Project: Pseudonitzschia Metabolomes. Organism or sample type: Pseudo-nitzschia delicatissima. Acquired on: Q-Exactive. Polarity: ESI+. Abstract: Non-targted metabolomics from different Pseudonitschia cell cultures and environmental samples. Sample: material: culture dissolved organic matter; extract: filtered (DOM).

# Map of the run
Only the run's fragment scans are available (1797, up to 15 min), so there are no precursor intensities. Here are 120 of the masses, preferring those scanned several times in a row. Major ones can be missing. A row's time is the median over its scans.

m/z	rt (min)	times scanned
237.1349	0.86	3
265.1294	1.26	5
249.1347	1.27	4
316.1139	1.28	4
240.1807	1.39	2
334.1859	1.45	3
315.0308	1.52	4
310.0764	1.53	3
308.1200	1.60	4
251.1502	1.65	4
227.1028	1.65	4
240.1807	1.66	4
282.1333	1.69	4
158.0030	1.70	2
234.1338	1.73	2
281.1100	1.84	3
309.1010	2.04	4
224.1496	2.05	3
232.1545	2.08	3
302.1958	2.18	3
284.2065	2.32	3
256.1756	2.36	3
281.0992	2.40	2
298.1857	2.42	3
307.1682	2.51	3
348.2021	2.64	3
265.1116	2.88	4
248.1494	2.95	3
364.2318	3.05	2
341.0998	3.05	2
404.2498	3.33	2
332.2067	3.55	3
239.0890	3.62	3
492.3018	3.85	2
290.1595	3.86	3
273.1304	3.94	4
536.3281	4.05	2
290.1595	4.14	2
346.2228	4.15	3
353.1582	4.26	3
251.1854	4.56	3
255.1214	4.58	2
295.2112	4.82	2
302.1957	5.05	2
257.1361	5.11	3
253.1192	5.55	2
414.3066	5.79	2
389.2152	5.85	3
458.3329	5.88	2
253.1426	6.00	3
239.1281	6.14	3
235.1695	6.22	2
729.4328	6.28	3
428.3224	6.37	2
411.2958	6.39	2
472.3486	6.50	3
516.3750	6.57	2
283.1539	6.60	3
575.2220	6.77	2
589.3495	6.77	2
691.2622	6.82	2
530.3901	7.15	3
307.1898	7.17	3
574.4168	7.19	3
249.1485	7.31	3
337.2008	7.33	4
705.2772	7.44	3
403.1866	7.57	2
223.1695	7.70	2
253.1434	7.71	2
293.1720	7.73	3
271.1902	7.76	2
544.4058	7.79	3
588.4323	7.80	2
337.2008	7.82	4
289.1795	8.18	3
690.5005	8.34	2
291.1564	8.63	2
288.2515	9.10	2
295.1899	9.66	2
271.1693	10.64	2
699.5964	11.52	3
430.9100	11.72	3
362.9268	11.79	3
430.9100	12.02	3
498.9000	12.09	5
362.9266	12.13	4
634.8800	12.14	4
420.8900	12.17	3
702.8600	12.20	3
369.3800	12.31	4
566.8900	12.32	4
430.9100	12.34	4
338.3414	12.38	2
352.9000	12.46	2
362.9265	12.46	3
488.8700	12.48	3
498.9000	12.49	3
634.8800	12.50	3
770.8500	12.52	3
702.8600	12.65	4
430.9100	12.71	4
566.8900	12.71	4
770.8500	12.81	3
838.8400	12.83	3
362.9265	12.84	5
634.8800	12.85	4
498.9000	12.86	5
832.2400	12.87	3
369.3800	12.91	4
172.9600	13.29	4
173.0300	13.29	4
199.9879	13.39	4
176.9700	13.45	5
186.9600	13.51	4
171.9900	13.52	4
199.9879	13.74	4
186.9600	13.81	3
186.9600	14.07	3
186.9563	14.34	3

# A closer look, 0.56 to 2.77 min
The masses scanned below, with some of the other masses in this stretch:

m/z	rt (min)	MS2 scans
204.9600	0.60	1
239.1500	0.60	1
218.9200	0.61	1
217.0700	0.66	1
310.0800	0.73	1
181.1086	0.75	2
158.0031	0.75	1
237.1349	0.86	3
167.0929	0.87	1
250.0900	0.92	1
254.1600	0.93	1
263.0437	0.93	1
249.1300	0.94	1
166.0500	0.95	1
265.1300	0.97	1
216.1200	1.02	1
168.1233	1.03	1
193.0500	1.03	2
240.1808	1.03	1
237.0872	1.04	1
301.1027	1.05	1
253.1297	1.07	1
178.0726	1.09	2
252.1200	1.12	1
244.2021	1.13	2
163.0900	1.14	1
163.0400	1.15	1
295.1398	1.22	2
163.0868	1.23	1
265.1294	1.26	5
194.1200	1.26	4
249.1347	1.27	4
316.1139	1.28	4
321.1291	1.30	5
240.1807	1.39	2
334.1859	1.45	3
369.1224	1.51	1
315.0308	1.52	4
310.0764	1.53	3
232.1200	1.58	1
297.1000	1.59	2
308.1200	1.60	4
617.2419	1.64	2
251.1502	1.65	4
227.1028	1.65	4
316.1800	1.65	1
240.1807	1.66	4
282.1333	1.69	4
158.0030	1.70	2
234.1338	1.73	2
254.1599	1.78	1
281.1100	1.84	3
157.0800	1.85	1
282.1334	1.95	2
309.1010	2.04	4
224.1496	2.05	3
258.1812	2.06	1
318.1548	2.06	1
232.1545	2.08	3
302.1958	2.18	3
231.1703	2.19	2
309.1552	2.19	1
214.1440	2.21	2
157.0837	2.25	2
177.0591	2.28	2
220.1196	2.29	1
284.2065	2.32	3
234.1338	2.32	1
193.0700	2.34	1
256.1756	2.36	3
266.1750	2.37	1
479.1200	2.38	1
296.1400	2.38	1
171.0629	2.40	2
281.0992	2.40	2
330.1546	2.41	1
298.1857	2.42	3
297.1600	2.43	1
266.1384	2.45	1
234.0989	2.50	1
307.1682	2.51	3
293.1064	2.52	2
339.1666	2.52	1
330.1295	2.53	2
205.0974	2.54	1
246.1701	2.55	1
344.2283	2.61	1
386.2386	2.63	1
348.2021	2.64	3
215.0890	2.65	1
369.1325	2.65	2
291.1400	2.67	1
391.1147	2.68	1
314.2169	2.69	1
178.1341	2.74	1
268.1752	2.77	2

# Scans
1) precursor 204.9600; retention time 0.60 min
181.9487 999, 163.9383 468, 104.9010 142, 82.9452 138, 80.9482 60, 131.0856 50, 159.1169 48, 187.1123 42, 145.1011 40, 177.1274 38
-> Likely inorganic or metal-containing ion.

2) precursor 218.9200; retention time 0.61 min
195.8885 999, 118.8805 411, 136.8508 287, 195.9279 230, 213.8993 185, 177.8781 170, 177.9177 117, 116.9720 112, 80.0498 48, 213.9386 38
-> Likely inorganic or metal-containing ion.

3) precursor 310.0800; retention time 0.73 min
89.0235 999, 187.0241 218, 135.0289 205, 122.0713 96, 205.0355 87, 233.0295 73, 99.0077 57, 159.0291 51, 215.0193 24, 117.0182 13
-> Small ions: 159.0291 C6H7O5+, 122.0713 C6H8N3+, 99.0077 C4H3O3+, 89.0235 C3H5O3+. Ranked ion formulas (unconfirmed): C9H17N3O7P+ 0.35. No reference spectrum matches.

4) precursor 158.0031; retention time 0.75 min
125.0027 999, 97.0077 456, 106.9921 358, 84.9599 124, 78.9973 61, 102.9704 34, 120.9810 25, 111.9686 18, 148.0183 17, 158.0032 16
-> Reads as calcium adduct ion (CaC6H4N3+).

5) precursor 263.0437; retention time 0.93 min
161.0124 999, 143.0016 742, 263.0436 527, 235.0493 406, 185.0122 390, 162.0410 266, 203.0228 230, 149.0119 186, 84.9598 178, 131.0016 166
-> Likely metal adduct ion.

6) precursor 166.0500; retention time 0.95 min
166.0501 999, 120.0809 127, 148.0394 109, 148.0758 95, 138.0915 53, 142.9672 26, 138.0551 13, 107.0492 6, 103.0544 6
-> Ion formula probably C8H8NO3+.

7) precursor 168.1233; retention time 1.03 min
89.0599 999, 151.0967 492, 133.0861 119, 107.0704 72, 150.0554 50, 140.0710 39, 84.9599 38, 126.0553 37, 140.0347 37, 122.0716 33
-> Ion formula probably C6H18NO4+. This ion alone may not settle the call.
Peak assignments:
89.0599 = C4H9O2+
107.0704 = C4H11O3+ (loss of C2H7NO)
133.0861 = C6H13O3+ (loss of H2O + NH3)
151.0967 = C6H15O4+ (loss of NH3)

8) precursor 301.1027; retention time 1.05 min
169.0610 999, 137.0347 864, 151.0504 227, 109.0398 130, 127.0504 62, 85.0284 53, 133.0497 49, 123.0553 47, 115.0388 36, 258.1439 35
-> Ion formula probably C12H17N2O7+.
Peak assignments:
85.0284 = C4H5O2+
109.0398 = C5H5N2O+
123.0553 = C6H7N2O+
127.0504 = C5H7N2O2+
133.0497 = C5H9O4+
137.0347 = C6H5N2O2+
151.0504 = C7H7N2O2+
169.0610 = C7H9N2O3+

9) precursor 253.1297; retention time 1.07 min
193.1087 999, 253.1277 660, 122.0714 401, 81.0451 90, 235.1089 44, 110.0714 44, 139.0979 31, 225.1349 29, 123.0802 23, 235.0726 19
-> Losses from the precursor: C2H4O2 to 193.1087. Ranked ion formulas (unconfirmed): C11H17N4O3+ 0.83. If right, neutral C11H16N4O3, [M+H]+. If C11H17N4O3+: assigned ions: 193.1087 C9H13N4O+, 122.0714 C6H8N3+, 110.0714 C5H8N3+, 81.0451 C4H5N2+. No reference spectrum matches.

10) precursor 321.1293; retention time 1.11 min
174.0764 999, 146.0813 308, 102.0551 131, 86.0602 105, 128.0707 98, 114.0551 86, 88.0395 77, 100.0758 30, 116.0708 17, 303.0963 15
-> Ion C12H21N2O8+, likely [M+H]+ of C12H20N2O8; structure open.
Possible structures for C12H20N2O8 [M+H]+ (probability):
15% COC(=O)CN(CCN(CC(=O)O)CC(=O)OC)CC(=O)O
7% CC(C(=O)O)N(CCN(CC(=O)O)C(C)C(=O)O)CC(=O)O
4% O=C(O)CCN(CCN(CCC(=O)O)CC(=O)O)CC(=O)O
74% other
Peak assignments:
86.0602 = C4H8NO+
88.0395 = C3H6NO2+
102.0551 = C4H8NO2+
114.0551 = C5H8NO2+
128.0707 = C6H10NO2+
146.0813 = C6H12NO3+
174.0764 = C7H12NO4+

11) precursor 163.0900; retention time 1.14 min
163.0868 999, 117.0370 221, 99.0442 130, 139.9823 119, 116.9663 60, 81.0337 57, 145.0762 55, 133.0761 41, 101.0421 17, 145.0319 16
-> Formula: undetermined. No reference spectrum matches.

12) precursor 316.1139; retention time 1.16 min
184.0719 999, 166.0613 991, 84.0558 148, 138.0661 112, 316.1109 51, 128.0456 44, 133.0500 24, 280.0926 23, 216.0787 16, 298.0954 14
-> Formula only (level 4): C12H17N3O7, [M+H]+.
Peak assignments:
84.0558 = C3H6N3+
128.0456 = C4H6N3O2+
138.0661 = C6H8N3O+
166.0613 = C7H8N3O2+
184.0719 = C7H10N3O3+
316.1109 = precursor

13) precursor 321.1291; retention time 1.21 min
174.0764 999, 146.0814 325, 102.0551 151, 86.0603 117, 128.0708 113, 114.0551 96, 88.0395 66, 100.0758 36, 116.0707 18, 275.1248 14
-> Ion C12H21N2O8+, likely [M+H]+ of C12H20N2O8; structure open.
Possible structures for C12H20N2O8 [M+H]+ (probability):
15% COC(=O)CN(CCN(CC(=O)O)CC(=O)OC)CC(=O)O
7% CC(C(=O)O)N(CCN(CC(=O)O)C(C)C(=O)O)CC(=O)O
4% O=C(O)CCN(CCN(CCC(=O)O)CC(=O)O)CC(=O)O
74% other
Peak assignments:
86.0603 = C4H8NO+
88.0395 = C3H6NO2+
102.0551 = C4H8NO2+
114.0551 = C5H8NO2+
128.0708 = C6H10NO2+
146.0814 = C6H12NO3+
174.0764 = C7H12NO4+

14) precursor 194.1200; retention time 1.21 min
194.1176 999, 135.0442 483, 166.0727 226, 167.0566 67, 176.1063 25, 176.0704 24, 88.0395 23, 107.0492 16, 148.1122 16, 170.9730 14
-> Composition C11H16NO2+; not identified further.
Peak assignments:
88.0395 = C3H6NO2+
135.0442 = C8H7O2+ (loss of C3H9N)
176.1063 = C11H14NO+ (loss of H2O)
194.1176 = precursor

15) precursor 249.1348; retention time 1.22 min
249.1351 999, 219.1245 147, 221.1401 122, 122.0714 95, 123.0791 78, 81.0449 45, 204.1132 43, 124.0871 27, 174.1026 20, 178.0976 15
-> Ion formula probably C12H17N4O2+.
Peak assignments:
81.0449 = C4H5N2+
122.0714 = C6H8N3+
123.0791 = C6H9N3+•
124.0871 = C6H10N3+
174.1026 = C10H12N3+ (loss of C2H5NO2)
178.0976 = C9H12N3O+ (loss of C3H5NO)
204.1132 = C11H14N3O+ (loss of CH3NO)
219.1245 = C11H15N4O+ (loss of CH2O)
249.1351 = precursor

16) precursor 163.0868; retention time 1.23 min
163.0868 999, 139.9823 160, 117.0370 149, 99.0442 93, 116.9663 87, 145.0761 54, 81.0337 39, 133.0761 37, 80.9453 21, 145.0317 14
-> Ion formula probably C9H11N2O+.

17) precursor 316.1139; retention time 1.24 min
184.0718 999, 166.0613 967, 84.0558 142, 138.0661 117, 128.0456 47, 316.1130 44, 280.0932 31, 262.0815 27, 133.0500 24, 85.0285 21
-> Formula C12H17N3O7 ([M+H]+), rings plus double bonds: 6. No structure assigned.
Peak assignments:
84.0558 = C3H6N3+
128.0456 = C4H6N3O2+
138.0661 = C6H8N3O+
166.0613 = C7H8N3O2+
184.0718 = C7H10N3O3+
316.1130 = precursor

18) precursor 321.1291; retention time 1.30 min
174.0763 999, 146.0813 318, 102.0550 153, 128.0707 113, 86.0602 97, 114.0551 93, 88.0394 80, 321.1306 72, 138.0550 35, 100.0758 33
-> Ion C12H21N2O8+, likely [M+H]+ of C12H20N2O8; structure open.
Possible structures for C12H20N2O8 [M+H]+ (probability):
15% COC(=O)CN(CCN(CC(=O)O)CC(=O)OC)CC(=O)O
7% CC(C(=O)O)N(CCN(CC(=O)O)C(C)C(=O)O)CC(=O)O
4% O=C(O)CCN(CCN(CCC(=O)O)CC(=O)O)CC(=O)O
74% other
Peak assignments:
86.0602 = C4H8NO+
88.0394 = C3H6NO2+
102.0550 = C4H8NO2+
114.0551 = C5H8NO2+
128.0707 = C6H10NO2+
146.0813 = C6H12NO3+
174.0763 = C7H12NO4+
321.1306 = precursor

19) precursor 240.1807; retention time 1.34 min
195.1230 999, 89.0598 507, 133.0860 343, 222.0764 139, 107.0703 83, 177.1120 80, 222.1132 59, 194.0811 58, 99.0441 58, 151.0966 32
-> Ion C10H26NO5+, likely [M+NH4]+ of C10H22O5; structure open.
Possible structures for C10H22O5 [M+NH4]+ (probability):
43% 3,6,9,12-Tetraoxatetradecan-1-ol, CCOCCOCCOCCOCCO
57% other
Peak assignments:
89.0598 = C4H9O2+
99.0441 = C5H7O2+
107.0703 = C4H11O3+
177.1120 = C8H17O4+
195.1230 = C8H19O5+ (loss of C2H7N)

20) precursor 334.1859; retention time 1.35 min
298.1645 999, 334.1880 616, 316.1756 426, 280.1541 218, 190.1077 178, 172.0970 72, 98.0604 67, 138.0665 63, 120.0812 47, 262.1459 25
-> Ion C15H28NO7+, likely [M+H]+ of C15H27NO7; structure open.
Peak assignments:
98.0604 = C5H8NO+
120.0812 = C8H10N+
172.0970 = C8H14NO3+
190.1077 = C8H16NO4+
280.1541 = C15H22NO4+ (loss of 3 H2O)
298.1645 = C15H24NO5+ (loss of 2 H2O)
316.1756 = C15H26NO6+ (loss of H2O)
334.1880 = precursor

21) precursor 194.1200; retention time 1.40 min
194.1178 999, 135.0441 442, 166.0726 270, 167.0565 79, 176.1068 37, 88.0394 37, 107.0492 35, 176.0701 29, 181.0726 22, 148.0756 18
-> Composition C11H16NO2+; not identified further.
Peak assignments:
88.0394 = C3H6NO2+
107.0492 = C7H7O+ (loss of C4H9NO)
135.0441 = C8H7O2+ (loss of C3H9N)
148.0756 = C9H10NO+ (loss of C2H6O)
176.1068 = C11H14NO+ (loss of H2O)
194.1178 = precursor

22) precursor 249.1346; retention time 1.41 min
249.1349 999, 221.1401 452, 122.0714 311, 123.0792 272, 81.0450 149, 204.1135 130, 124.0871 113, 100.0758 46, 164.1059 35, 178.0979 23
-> Ion C12H17N4O2+, likely [M+H]+ of C12H16N4O2; structure open.
Possible structures for C12H16N4O2 [M+H]+ (probability):
13% CC(=CC=CO)N(C=O)Cc1cnc(C)nc1N (in silico)
87% other
Peak assignments:
81.0450 = C4H5N2+
100.0758 = C5H10NO+
122.0714 = C6H8N3+
123.0792 = C6H9N3+•
124.0871 = C6H10N3+
178.0979 = C9H12N3O+ (loss of C3H5NO)
204.1135 = C11H14N3O+ (loss of CH3NO)
249.1349 = precursor

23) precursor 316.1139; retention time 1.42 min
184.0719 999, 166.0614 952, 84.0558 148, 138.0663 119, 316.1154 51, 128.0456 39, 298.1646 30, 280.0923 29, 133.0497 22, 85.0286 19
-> Level 4: C12H17N3O7 | [M+H]+.
Peak assignments:
84.0558 = C3H6N3+
138.0663 = C6H8N3O+
166.0614 = C7H8N3O2+
184.0719 = C7H10N3O3+
316.1154 = precursor

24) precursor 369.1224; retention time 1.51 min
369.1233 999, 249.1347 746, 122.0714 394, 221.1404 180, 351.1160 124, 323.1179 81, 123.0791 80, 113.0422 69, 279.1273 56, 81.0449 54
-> Losses from the precursor: CH2O2 to 323.1179. Small ions: 122.0714 C6H8N3+, 81.0449 C4H5N2+. Ranked ion formulas (unconfirmed): C15H21N4O5S+ 0.21. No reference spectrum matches.

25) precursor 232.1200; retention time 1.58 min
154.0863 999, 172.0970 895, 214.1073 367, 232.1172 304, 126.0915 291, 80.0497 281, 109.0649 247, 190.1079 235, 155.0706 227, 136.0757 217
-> Ion C10H18NO5+, likely [M+H]+ of C10H17NO5; structure open.
Peak assignments:
80.0497 = C5H6N+
109.0649 = C7H9O+
126.0915 = C7H12NO+
136.0757 = C8H10NO+
154.0863 = C8H12NO2+ (loss of C2H6O3)
155.0706 = C8H11O3+ (loss of C2H7NO2)
172.0970 = C8H14NO3+ (loss of C2H4O2)
190.1079 = C8H16NO4+ (loss of C2H2O)
214.1073 = C10H16NO4+ (loss of H2O)
232.1172 = precursor

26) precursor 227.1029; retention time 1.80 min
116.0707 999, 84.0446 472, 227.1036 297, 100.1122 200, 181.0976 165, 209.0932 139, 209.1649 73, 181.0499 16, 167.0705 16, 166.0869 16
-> Tentatively PyroGlu-Pro, O=C1CCC(C(=O)N2CCCC2C(=O)O)N1 or a related isomer (C10H14N2O4, [M+H]+).
Peak assignments:
84.0446 = C4H6NO+
116.0707 = C5H10NO2+
181.0976 = C9H13N2O2+ (loss of CH2O2)
209.0932 = C10H13N2O3+ (loss of H2O)
227.1036 = precursor

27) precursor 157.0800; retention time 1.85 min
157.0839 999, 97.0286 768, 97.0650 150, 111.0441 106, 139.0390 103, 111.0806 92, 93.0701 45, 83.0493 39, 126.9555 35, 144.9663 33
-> Small ions: 93.0701 C7H9+. Formula: undetermined. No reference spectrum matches.

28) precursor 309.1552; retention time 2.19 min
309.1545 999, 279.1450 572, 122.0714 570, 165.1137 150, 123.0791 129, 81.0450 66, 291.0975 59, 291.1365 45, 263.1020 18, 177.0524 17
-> Ion formula probably C14H21N4O4+. A better scan would help confirm this.
Peak assignments:
81.0450 = C4H5N2+
122.0714 = C6H8N3+
123.0791 = C6H9N3+•
165.1137 = C8H13N4+
279.1450 = C13H19N4O3+ (loss of CH2O)
309.1545 = precursor

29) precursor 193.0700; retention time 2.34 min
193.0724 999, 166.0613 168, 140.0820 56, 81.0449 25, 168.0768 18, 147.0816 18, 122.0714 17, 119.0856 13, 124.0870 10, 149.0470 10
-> Ion C8H9N4O2+, likely [M+H]+ of C8H8N4O2; structure open.
Peak assignments:
81.0449 = C4H5N2+
122.0714 = C6H8N3+ (loss of C2HNO2)
166.0613 = C7H8N3O2+ (loss of HCN)
193.0724 = precursor

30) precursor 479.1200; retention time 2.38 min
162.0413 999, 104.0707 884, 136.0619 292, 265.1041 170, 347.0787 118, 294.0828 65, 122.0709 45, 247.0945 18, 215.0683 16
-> Losses from the precursor: C5H8O4 to 347.0787. Small ions: 162.0413 C6H4N5O+, 136.0619 C5H6N5+, 104.0707 C4H10NO2+. Commonly read as 136.0619 (protonated adenine), though other structures fit. Formula: undetermined. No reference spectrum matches.

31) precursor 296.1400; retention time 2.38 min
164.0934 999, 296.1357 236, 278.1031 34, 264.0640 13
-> Ion formula probably C17H18N3O2+.

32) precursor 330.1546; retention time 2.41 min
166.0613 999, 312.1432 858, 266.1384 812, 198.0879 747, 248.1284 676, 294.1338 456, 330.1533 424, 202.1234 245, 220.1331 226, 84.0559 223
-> Ion C15H24NO7+, likely [M+H]+ of C15H23NO7; structure open.

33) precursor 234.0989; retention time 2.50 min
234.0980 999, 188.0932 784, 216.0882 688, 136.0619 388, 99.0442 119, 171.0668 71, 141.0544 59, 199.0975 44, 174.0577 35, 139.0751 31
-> Ion C10H12N5O2+, likely [M+H]+ of C10H11N5O2; structure open.
Possible structures for C10H11N5O2 [M+H]+ (probability):
13% 2-methyl-4-(7H-purin-6-ylamino)but-2-enoic acid, CC(=CCNc1ncnc2nc[nH]c12)C(=O)O (in silico)
87% other
Peak assignments:
99.0442 = C5H7O2+
136.0619 = C5H6N5+ (loss of C5H6O2)
171.0668 = C9H7N4+ (loss of CH5NO2)
188.0932 = C9H10N5+ (loss of CH2O2)
216.0882 = C10H10N5O+ (loss of H2O)
234.0980 = precursor

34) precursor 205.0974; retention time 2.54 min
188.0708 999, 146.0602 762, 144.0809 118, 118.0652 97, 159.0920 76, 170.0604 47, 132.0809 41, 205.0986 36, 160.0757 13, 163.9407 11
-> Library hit: Tryptophan; C11H12N2O2; [M+H]+; NC(Cc1c[nH]c2ccccc12)C(=O)O. Could also be O=C(O)CNCc1c[nH]c2ccccc12.
Peak assignments:
118.0652 = C8H8N+ (loss of C3H5NO2)
132.0809 = C9H10N+ (loss of C2H3NO2)
144.0809 = C10H10N+ (loss of CH3NO2)
146.0602 = C9H8NO+ (loss of C2H5NO)
159.0920 = C10H11N2+ (loss of CH2O2)
160.0757 = C10H10NO+ (loss of CH3NO)
170.0604 = C11H8NO+ (loss of H2O + NH3)
188.0708 = C11H10NO2+ (loss of NH3)
205.0986 = precursor

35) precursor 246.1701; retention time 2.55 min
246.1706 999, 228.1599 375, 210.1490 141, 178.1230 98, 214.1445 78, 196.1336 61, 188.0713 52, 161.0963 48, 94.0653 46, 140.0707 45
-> Composition C12H24NO4+; not identified further.
Peak assignments:
94.0653 = C6H8N+
161.0963 = C11H13O+
178.1230 = C11H16NO+
196.1336 = C11H18NO2+
210.1490 = C12H20NO2+ (loss of 2 H2O)
214.1445 = C11H20NO3+ (loss of CH4O)
228.1599 = C12H22NO3+ (loss of H2O)
246.1706 = precursor

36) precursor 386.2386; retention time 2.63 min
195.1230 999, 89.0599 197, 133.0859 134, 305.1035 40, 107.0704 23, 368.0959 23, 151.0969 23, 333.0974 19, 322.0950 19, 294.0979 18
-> Ion formula probably C16H36NO9+.
Peak assignments:
89.0599 = C4H9O2+
133.0859 = C6H13O3+
195.1230 = C8H19O5+

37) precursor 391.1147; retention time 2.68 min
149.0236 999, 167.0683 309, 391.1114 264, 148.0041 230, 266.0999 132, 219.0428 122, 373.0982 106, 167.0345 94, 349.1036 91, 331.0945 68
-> Ion C13H24N2NaO8S+, likely [M+Na]+ of C13H24N2O8S; structure open. This ion alone may not settle the call.
Peak assignments:
149.0236 = C8H5O3+
167.0345 = C8H7O4+
167.0683 = C7H12NaO3+
219.0428 = C7H11N2O4S+
266.0999 = C11H17NNaO5+
331.0945 = C11H20N2NaO6S+ (loss of C2H4O2)
349.1036 = C11H22N2NaO7S+ (loss of C2H2O)
391.1114 = precursor

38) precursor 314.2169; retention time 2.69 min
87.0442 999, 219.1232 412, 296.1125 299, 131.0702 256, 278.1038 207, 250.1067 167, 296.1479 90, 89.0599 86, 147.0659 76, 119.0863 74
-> Small ions: 89.0599 C4H9O2+, 87.0442 C4H7O2+. Formula: undetermined. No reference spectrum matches.

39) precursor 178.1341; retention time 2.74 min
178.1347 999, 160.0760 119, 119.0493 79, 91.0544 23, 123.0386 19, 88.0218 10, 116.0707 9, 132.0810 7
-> Ion formula probably C10H16N3+. The call may need more than this one scan.

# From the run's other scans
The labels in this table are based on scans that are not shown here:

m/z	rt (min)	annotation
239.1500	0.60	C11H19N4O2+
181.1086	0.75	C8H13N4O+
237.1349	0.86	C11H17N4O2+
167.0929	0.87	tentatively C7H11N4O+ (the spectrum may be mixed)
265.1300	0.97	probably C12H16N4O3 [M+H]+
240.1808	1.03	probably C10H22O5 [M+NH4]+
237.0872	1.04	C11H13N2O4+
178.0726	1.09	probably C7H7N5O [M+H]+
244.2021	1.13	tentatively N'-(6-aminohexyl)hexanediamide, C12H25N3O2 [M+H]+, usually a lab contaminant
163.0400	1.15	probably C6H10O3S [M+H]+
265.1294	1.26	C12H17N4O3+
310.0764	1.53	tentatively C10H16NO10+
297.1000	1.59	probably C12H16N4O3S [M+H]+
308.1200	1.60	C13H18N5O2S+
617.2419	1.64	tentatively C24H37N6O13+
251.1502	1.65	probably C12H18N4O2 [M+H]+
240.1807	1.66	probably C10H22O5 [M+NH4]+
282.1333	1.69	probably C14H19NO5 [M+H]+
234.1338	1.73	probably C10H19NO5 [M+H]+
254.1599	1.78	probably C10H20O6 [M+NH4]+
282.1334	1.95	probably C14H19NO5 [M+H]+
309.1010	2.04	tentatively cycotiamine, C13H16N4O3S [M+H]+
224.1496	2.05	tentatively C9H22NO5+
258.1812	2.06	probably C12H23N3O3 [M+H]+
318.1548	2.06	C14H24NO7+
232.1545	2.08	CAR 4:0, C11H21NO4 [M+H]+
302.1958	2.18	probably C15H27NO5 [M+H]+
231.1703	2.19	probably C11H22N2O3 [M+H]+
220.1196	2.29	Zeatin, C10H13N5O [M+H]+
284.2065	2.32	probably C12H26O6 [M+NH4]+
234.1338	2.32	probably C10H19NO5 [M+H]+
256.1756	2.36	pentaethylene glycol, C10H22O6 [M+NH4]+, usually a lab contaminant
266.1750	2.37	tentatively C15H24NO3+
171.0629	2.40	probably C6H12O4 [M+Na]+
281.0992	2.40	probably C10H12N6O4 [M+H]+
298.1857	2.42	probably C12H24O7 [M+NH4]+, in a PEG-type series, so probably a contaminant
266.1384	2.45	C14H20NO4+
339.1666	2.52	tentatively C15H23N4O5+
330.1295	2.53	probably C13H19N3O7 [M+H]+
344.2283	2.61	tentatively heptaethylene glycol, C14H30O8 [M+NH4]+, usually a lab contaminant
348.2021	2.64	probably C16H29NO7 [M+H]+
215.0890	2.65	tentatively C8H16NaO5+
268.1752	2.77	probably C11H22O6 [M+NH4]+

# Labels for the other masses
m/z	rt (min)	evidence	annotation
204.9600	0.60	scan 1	probably an inorganic or metal-containing ion
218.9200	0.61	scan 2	probably an inorganic or metal-containing ion
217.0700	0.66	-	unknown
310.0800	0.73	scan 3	unknown
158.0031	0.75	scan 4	probably a calcium adduct ion
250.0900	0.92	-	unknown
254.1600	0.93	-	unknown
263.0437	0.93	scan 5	probably a metal adduct ion
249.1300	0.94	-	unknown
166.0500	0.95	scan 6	tentatively C8H8NO3+
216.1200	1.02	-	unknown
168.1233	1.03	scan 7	tentatively C6H18NO4+
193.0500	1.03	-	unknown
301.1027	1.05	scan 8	tentatively C12H17N2O7+
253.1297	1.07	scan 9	unknown
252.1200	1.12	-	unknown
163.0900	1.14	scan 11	unknown
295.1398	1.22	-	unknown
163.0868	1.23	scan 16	tentatively C9H11N2O+
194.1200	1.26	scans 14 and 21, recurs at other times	C11H16NO2+ (perhaps background, or a peak's tail)
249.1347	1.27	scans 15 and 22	probably C12H16N4O2 [M+H]+
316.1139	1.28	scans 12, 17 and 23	probably C12H17N3O7 [M+H]+
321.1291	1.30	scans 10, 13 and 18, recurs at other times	probably C12H20N2O8 [M+H]+ (perhaps background, or a peak's tail)
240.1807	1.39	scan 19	probably C10H22O5 [M+NH4]+
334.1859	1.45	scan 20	probably C15H27NO7 [M+H]+
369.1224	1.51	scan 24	unknown
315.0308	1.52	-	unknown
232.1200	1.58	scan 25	probably C10H17NO5 [M+H]+
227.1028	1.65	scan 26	tentatively PyroGlu-Pro or an isomer, C10H14N2O4 [M+H]+
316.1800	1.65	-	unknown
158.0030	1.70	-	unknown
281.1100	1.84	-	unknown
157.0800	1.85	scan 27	unknown
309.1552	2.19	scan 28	tentatively C14H21N4O4+
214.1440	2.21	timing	probably [M+H-NH3]+ of the molecule that gives 231.1703 (C11H22N2O3)
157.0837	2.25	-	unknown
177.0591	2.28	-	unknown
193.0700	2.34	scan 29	probably C8H8N4O2 [M+H]+
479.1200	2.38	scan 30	unknown
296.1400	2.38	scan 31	tentatively C17H18N3O2+
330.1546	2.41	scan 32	probably C15H23NO7 [M+H]+
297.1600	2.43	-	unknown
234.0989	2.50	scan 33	probably C10H11N5O2 [M+H]+
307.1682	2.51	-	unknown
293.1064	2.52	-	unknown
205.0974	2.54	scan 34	putatively Tryptophan or an isomer, C11H12N2O2 [M+H]+
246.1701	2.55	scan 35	C12H24NO4+
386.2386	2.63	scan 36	tentatively C16H36NO9+, in a PEG-type series, so probably a contaminant
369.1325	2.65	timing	probably [M+H]+ of the molecule that gives 391.1147 (C13H24N2O8S)
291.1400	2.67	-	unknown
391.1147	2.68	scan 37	probably C13H24N2O8S [M+Na]+
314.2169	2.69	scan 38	unknown
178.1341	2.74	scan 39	tentatively C10H16N3+

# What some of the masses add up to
- At 2.19 min, 2 masses probably come from one molecule, C11H22N2O3: 231.1703 [M+H]+ and 214.1440 [M+H-NH3]+.
- At 2.68 min, 2 masses probably come from one molecule, C13H24N2O8S: 391.1147 [M+Na]+ and 369.1325 [M+H]+.